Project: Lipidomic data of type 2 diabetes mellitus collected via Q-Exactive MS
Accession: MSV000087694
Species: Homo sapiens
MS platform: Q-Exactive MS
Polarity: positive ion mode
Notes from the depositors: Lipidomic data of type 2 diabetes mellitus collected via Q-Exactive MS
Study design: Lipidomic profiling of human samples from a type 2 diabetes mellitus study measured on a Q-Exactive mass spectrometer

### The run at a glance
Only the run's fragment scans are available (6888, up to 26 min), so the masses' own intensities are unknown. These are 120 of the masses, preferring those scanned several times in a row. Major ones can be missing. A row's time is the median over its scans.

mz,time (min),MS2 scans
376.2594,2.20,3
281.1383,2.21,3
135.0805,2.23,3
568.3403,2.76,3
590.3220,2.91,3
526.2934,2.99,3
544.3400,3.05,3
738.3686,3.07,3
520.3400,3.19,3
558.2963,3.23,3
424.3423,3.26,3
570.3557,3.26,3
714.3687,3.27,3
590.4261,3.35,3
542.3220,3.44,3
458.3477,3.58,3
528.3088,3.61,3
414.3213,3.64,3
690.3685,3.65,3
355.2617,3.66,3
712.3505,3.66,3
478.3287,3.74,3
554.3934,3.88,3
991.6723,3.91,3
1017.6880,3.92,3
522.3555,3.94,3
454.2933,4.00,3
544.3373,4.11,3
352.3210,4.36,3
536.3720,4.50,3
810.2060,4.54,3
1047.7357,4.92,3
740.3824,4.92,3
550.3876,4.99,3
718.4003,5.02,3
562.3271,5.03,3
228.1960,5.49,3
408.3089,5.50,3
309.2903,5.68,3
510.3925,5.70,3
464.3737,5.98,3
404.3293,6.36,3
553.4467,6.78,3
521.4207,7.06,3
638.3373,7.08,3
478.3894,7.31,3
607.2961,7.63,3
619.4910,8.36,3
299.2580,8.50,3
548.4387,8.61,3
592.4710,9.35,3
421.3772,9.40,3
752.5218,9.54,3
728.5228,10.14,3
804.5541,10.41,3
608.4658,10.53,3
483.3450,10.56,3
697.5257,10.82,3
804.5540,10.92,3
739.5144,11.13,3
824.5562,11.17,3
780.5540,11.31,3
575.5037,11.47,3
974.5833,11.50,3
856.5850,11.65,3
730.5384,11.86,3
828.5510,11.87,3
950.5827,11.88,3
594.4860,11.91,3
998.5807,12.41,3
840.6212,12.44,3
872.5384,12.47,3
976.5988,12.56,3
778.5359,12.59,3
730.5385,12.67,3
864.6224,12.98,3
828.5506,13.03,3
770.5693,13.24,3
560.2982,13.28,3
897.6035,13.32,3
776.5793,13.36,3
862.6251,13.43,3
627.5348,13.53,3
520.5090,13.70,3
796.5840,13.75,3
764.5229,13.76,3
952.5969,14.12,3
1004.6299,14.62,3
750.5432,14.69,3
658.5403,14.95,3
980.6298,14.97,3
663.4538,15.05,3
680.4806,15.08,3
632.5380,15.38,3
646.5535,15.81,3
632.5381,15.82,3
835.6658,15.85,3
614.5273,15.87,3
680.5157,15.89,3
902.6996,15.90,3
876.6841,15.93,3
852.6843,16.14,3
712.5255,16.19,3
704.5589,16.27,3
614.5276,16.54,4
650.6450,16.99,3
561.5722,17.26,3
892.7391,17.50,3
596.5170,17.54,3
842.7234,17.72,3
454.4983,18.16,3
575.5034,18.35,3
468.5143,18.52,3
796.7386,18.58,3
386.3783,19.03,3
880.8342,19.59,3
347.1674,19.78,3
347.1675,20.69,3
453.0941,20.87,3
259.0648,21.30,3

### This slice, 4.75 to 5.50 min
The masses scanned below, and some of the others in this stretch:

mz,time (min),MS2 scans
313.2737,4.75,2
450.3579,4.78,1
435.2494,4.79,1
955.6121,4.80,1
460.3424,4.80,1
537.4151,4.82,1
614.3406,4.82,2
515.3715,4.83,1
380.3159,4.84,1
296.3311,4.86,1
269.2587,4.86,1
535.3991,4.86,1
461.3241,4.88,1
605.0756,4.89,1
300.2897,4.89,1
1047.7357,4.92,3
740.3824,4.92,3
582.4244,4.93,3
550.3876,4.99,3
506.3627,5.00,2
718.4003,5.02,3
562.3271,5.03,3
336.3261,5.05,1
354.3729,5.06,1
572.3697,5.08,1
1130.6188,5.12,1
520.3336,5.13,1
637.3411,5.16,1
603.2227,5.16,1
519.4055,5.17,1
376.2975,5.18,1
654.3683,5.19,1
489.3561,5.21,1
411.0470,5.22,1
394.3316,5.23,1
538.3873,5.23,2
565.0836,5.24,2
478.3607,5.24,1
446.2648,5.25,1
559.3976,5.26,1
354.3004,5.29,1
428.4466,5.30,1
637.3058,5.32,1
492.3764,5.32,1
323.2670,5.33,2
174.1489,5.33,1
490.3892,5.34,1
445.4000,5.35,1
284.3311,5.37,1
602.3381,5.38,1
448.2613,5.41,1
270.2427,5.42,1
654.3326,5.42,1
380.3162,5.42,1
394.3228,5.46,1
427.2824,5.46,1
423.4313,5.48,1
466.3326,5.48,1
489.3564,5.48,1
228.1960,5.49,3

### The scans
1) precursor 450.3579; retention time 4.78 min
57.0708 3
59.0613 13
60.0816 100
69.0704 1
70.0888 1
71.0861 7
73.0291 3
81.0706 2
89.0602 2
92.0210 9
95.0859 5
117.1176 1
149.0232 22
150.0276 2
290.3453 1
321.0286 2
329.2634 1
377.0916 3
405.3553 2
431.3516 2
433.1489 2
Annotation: Low-mass fragments fit 95.0859 C7H11+, 71.0861 C5H11+.

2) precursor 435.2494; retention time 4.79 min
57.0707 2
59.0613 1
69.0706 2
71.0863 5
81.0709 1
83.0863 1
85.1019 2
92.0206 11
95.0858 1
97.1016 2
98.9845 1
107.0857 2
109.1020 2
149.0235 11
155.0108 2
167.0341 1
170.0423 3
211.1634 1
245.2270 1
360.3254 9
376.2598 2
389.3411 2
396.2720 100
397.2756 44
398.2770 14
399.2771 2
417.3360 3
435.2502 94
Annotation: Low-mass fragments fit 149.0235 C8H5O3+, 71.0863 C5H11+.

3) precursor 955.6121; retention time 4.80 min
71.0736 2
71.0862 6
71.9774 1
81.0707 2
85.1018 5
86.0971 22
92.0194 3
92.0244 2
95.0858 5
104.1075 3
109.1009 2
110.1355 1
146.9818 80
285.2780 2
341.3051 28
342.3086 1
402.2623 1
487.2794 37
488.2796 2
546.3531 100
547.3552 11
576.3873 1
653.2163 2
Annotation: Low-mass fragments fit 86.0971 C5H12N+, 85.1018 C6H13+, 71.0862 C5H11+.

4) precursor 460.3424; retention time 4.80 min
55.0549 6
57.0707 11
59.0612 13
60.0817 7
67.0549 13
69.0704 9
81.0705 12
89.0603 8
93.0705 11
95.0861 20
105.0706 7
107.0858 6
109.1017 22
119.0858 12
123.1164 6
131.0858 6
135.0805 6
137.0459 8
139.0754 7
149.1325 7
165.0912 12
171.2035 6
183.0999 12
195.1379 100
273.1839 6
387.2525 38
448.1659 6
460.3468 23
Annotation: Ion C28H46NO4+, likely [M+NH4]+ of C28H42O4; structure open.
Assigned peaks:
- 460.3468 = C28H46NO4+ (precursor)
- 195.1379 = C12H19O2+
- 165.0912 = C10H13O2+
- 149.1325 = C11H17+
- 139.0754 = C8H11O2+
- 135.0805 = C9H11O+
- 131.0858 = C10H11+
- 123.1164 = C9H15+
- 119.0858 = C9H11+
- 109.1017 = C8H13+
- 107.0858 = C8H11+
- 105.0706 = C8H9+
- 95.0861 = C7H11+
- 93.0705 = C7H9+
- 81.0705 = C6H9+
- 69.0704 = C5H9+
- 67.0549 = C5H7+
- 57.0707 = C4H9+
- 55.0549 = C4H7+

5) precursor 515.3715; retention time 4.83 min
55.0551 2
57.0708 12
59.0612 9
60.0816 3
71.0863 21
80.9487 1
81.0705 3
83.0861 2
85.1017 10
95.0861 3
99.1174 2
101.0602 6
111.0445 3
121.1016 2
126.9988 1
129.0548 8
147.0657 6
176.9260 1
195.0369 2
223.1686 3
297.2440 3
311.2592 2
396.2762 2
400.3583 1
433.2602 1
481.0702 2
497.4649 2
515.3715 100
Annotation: Ion formula probably C30H52NaO5+. Another ion of the same compound would help confirm this.
Assigned peaks:
- 515.3715 = C30H52NaO5+ (precursor)
- 311.2592 = C19H35O3+
- 297.2440 = C18H33O3+
- 223.1686 = C12H24NaO2+
- 147.0657 = C6H11O4+
- 129.0548 = C6H9O3+
- 121.1016 = C9H13+
- 111.0445 = C6H7O2+
- 101.0602 = C5H9O2+
- 99.1174 = C7H15+
- 95.0861 = C7H11+
- 85.1017 = C6H13+
- 83.0861 = C6H11+
- 81.0705 = C6H9+
- 71.0863 = C5H11+
- 57.0708 = C4H9+
- 55.0551 = C4H7+

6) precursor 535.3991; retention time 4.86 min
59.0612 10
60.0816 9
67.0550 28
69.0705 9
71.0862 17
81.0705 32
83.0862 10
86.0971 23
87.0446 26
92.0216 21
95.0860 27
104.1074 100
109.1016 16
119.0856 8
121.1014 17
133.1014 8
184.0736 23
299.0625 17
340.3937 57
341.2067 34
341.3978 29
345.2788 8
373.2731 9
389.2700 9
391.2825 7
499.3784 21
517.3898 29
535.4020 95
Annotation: Mass differences fit H2O to 517.3898. Low-mass fragments fit 133.1014 C10H13+, 121.1014 C9H13+, 119.0856 C9H11+, 109.1016 C8H13+, 104.1074 C5H14NO+, 95.0860 C7H11+, 87.0446 C4H7O2+, 86.0971 C5H12N+, 83.0862 C6H11+, 81.0705 C6H9+, 71.0862 C5H11+, 69.0705 C5H9+, 67.0550 C5H7+, 59.0612 C2H7N2+.

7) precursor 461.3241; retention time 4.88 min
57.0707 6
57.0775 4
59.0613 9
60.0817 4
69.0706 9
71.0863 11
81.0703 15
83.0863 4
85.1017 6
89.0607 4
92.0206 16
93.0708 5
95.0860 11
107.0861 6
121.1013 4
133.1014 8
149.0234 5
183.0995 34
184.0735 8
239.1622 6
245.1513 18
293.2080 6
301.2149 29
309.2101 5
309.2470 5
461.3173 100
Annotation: Low-mass fragments fit 133.1014 C10H13+, 121.1013 C9H13+, 107.0861 C8H11+, 95.0860 C7H11+, 93.0708 C7H9+, 85.1017 C6H13+, 83.0863 C6H11+, 81.0703 C6H9+, 71.0863 C5H11+, 69.0706 C5H9+.

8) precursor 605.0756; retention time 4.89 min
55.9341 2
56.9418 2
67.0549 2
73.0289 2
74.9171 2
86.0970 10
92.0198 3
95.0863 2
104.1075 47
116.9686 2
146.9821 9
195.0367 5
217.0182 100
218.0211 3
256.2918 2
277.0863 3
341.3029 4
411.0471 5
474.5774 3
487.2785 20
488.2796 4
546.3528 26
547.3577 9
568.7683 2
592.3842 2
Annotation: Low-mass fragments fit 104.1075 C5H14NO+, 86.0970 C5H12N+.

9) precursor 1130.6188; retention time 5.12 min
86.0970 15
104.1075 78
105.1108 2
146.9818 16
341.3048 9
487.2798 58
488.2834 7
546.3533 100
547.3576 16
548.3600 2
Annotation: Low-mass fragments fit 104.1075 C5H14NO+, 86.0970 C5H12N+.

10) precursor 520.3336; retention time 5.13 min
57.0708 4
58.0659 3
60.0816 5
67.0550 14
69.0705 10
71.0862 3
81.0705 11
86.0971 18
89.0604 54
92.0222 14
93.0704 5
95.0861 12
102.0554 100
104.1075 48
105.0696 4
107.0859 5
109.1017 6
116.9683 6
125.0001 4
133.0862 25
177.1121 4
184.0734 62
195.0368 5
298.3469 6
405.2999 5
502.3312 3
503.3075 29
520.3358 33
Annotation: Low-mass fragments fit 133.0862 C6H13O3+, 109.1017 C8H13+, 104.1075 C5H14NO+, 102.0554 C4H8NO2+, 95.0861 C7H11+, 89.0604 C4H9O2+, 86.0971 C5H12N+, 81.0705 C6H9+, 69.0705 C5H9+, 67.0550 C5H7+.

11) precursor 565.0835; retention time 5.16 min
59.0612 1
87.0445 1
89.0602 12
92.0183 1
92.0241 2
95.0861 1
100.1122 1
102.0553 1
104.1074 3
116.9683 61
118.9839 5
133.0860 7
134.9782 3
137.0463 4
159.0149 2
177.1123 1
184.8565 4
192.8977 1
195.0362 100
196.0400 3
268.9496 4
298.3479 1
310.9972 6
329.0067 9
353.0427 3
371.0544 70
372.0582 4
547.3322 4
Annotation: Low-mass fragments fit 133.0860 C6H13O3+, 89.0602 C4H9O2+.

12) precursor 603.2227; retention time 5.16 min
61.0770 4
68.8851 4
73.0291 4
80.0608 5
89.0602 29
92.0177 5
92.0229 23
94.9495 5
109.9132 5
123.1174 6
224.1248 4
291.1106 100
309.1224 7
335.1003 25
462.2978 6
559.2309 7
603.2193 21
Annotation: Ion formula probably C33H32N4NaO6+. Another ion of the same compound would help confirm this.
Assigned peaks:
- 603.2193 = C33H32N4NaO6+ (precursor)
- 335.1003 = C14H15N4O6+
- 309.1224 = C16H18N2NaO3+
- 224.1248 = C7H18N3O5+
- 123.1174 = C9H15+
- 73.0291 = C3H5O2+
- 61.0770 = C2H9N2+

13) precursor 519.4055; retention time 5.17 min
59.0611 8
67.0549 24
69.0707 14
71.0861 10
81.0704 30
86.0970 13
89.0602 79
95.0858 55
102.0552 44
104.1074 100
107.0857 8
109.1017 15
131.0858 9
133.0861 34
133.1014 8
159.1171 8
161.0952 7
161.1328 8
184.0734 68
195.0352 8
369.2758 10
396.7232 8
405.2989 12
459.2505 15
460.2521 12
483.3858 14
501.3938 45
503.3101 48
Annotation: Mass differences fit 2 H2O to 483.3858. Low-mass fragments fit 161.1328 C12H17+, 159.1171 C12H15+, 133.1014 C10H13+, 133.0861 C6H13O3+, 131.0858 C10H11+, 109.1017 C8H13+, 107.0857 C8H11+, 104.1074 C5H14NO+, 102.0552 C4H8NO2+, 95.0858 C7H11+, 89.0602 C4H9O2+, 86.0970 C5H12N+, 81.0704 C6H9+, 71.0861 C5H11+, 69.0707 C5H9+, 67.0549 C5H7+, 59.0611 C2H7N2+.

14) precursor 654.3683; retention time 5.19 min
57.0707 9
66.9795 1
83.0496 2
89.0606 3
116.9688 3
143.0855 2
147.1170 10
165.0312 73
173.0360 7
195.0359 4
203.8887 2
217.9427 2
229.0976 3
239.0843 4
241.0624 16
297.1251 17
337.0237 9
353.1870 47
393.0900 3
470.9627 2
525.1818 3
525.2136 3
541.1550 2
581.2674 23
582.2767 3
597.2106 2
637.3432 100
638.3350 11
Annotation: Mass differences fit NH3 to 637.3432. Low-mass fragments fit 147.1170 C11H15+.

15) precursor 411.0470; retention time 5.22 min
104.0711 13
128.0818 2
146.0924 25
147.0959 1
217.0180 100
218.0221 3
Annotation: Low-mass fragments fit 104.0711 C4H10NO2+. Ranked ion formulas (unconfirmed): C11H17N4O9P2+ 0.26.

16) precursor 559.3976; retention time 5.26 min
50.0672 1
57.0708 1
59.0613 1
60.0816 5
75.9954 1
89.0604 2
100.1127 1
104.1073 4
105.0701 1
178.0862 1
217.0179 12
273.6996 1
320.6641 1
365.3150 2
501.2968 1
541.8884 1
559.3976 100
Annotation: Low-mass fragments fit 105.0701 C8H9+, 104.1073 C5H14NO+, 100.1127 C6H14N+, 89.0604 C4H9O2+.

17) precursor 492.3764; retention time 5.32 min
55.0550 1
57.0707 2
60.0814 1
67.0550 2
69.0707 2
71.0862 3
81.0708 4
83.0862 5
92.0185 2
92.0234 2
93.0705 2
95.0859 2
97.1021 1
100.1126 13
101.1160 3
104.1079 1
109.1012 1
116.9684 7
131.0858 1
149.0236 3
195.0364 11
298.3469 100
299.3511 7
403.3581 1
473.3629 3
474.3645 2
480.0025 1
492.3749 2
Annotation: Low-mass fragments fit 100.1126 C6H14N+, 83.0862 C6H11+.

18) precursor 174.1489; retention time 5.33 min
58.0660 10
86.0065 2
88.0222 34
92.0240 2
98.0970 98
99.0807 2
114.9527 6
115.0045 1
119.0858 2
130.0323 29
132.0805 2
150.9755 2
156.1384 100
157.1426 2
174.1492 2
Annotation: Composition C9H20NO2+; not identified further.
Assigned peaks:
- 174.1492 = C9H20NO2+ (precursor)
- 156.1384 = C9H18NO+
- 98.0970 = C6H12N+
- 58.0660 = C3H8N+

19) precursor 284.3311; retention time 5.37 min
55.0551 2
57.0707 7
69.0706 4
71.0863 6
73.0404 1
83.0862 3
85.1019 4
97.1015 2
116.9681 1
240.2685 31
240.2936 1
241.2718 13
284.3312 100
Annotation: Composition C19H42N+; not identified further.

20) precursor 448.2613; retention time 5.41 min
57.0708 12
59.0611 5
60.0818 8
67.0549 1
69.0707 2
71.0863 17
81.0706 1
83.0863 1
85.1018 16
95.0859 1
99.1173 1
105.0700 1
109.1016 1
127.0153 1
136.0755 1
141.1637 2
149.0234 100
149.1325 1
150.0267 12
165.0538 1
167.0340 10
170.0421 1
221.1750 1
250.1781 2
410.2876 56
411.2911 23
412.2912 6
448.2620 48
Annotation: Low-mass fragments fit 149.0234 C8H5O3+, 85.1018 C6H13+, 71.0863 C5H11+.

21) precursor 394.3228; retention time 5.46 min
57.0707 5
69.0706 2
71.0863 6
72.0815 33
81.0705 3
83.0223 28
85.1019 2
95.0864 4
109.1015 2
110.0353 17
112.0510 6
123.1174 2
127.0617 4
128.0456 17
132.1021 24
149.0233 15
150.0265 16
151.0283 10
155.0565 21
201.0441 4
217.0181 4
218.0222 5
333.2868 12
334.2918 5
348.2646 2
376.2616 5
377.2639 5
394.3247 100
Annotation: Low-mass fragments fit 132.1021 C6H14NO2+, 123.1174 C9H15+, 112.0510 C4H6N3O+, 110.0353 C4H4N3O+, 109.1015 C8H13+, 95.0864 C7H11+, 85.1019 C6H13+, 81.0705 C6H9+, 72.0815 C4H10N+, 71.0863 C5H11+, 69.0706 C5H9+.

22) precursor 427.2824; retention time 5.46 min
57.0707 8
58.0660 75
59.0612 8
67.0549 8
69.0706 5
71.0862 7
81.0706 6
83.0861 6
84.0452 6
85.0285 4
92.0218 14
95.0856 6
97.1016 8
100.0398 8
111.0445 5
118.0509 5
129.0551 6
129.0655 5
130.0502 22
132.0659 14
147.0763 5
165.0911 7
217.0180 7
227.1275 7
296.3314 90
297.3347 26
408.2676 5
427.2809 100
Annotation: Low-mass fragments fit 132.0659 C5H10NO3+, 130.0502 C5H8NO3+, 129.0551 C6H9O3+, 118.0509 C4H8NO3+, 111.0445 C6H7O2+, 100.0398 C4H6NO2+, 97.1016 C7H13+, 95.0856 C7H11+, 84.0452 C4H6NO+, 83.0861 C6H11+, 81.0706 C6H9+, 71.0862 C5H11+, 69.0706 C5H9+, 67.0549 C5H7+.

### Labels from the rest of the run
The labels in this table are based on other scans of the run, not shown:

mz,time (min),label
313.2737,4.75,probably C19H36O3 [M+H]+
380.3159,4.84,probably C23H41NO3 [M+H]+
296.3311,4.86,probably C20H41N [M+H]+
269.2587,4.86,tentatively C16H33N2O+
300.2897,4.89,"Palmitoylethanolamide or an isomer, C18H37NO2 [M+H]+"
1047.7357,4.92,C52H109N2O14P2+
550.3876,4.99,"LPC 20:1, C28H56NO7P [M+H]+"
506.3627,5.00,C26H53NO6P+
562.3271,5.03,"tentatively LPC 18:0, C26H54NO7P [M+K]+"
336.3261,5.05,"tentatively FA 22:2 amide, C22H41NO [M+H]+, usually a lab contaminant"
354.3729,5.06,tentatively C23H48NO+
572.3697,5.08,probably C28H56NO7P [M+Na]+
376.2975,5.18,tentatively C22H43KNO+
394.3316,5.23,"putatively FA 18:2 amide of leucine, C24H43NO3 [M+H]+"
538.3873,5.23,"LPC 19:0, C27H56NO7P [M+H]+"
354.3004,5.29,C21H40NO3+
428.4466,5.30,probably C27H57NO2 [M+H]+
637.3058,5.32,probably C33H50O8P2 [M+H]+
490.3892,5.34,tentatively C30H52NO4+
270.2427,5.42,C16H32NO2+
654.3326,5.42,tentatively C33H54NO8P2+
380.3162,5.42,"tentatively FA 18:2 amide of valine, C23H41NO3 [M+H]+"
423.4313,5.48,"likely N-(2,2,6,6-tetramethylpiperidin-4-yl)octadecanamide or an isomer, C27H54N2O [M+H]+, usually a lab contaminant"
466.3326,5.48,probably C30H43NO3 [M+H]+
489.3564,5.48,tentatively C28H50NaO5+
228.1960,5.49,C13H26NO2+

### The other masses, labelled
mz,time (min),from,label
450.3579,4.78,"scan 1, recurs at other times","not assigned (perhaps background, or a peak's tail)"
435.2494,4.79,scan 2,not assigned
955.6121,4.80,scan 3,not assigned
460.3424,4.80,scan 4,probably C28H42O4 [M+NH4]+
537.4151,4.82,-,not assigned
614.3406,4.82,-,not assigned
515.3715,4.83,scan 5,tentatively C30H52NaO5+
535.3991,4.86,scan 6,not assigned
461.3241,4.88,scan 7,not assigned
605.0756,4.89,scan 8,not assigned
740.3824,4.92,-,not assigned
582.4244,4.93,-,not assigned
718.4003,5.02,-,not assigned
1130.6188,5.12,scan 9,not assigned
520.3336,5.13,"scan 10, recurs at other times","not assigned (perhaps background, or a peak's tail)"
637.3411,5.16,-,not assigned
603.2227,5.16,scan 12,tentatively C33H32N4NaO6+
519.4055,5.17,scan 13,not assigned
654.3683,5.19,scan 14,not assigned
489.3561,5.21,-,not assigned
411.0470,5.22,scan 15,not assigned
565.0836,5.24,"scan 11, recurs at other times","not assigned (perhaps background, or a peak's tail)"
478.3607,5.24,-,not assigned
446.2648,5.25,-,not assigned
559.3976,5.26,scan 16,not assigned
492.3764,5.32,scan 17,not assigned
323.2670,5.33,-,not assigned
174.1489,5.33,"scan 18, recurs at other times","C9H20NO2+ (perhaps background, or a peak's tail)"
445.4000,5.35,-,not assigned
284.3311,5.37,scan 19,probably C19H42N+
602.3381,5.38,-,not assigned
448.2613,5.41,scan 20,not assigned
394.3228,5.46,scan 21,not assigned
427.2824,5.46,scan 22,not assigned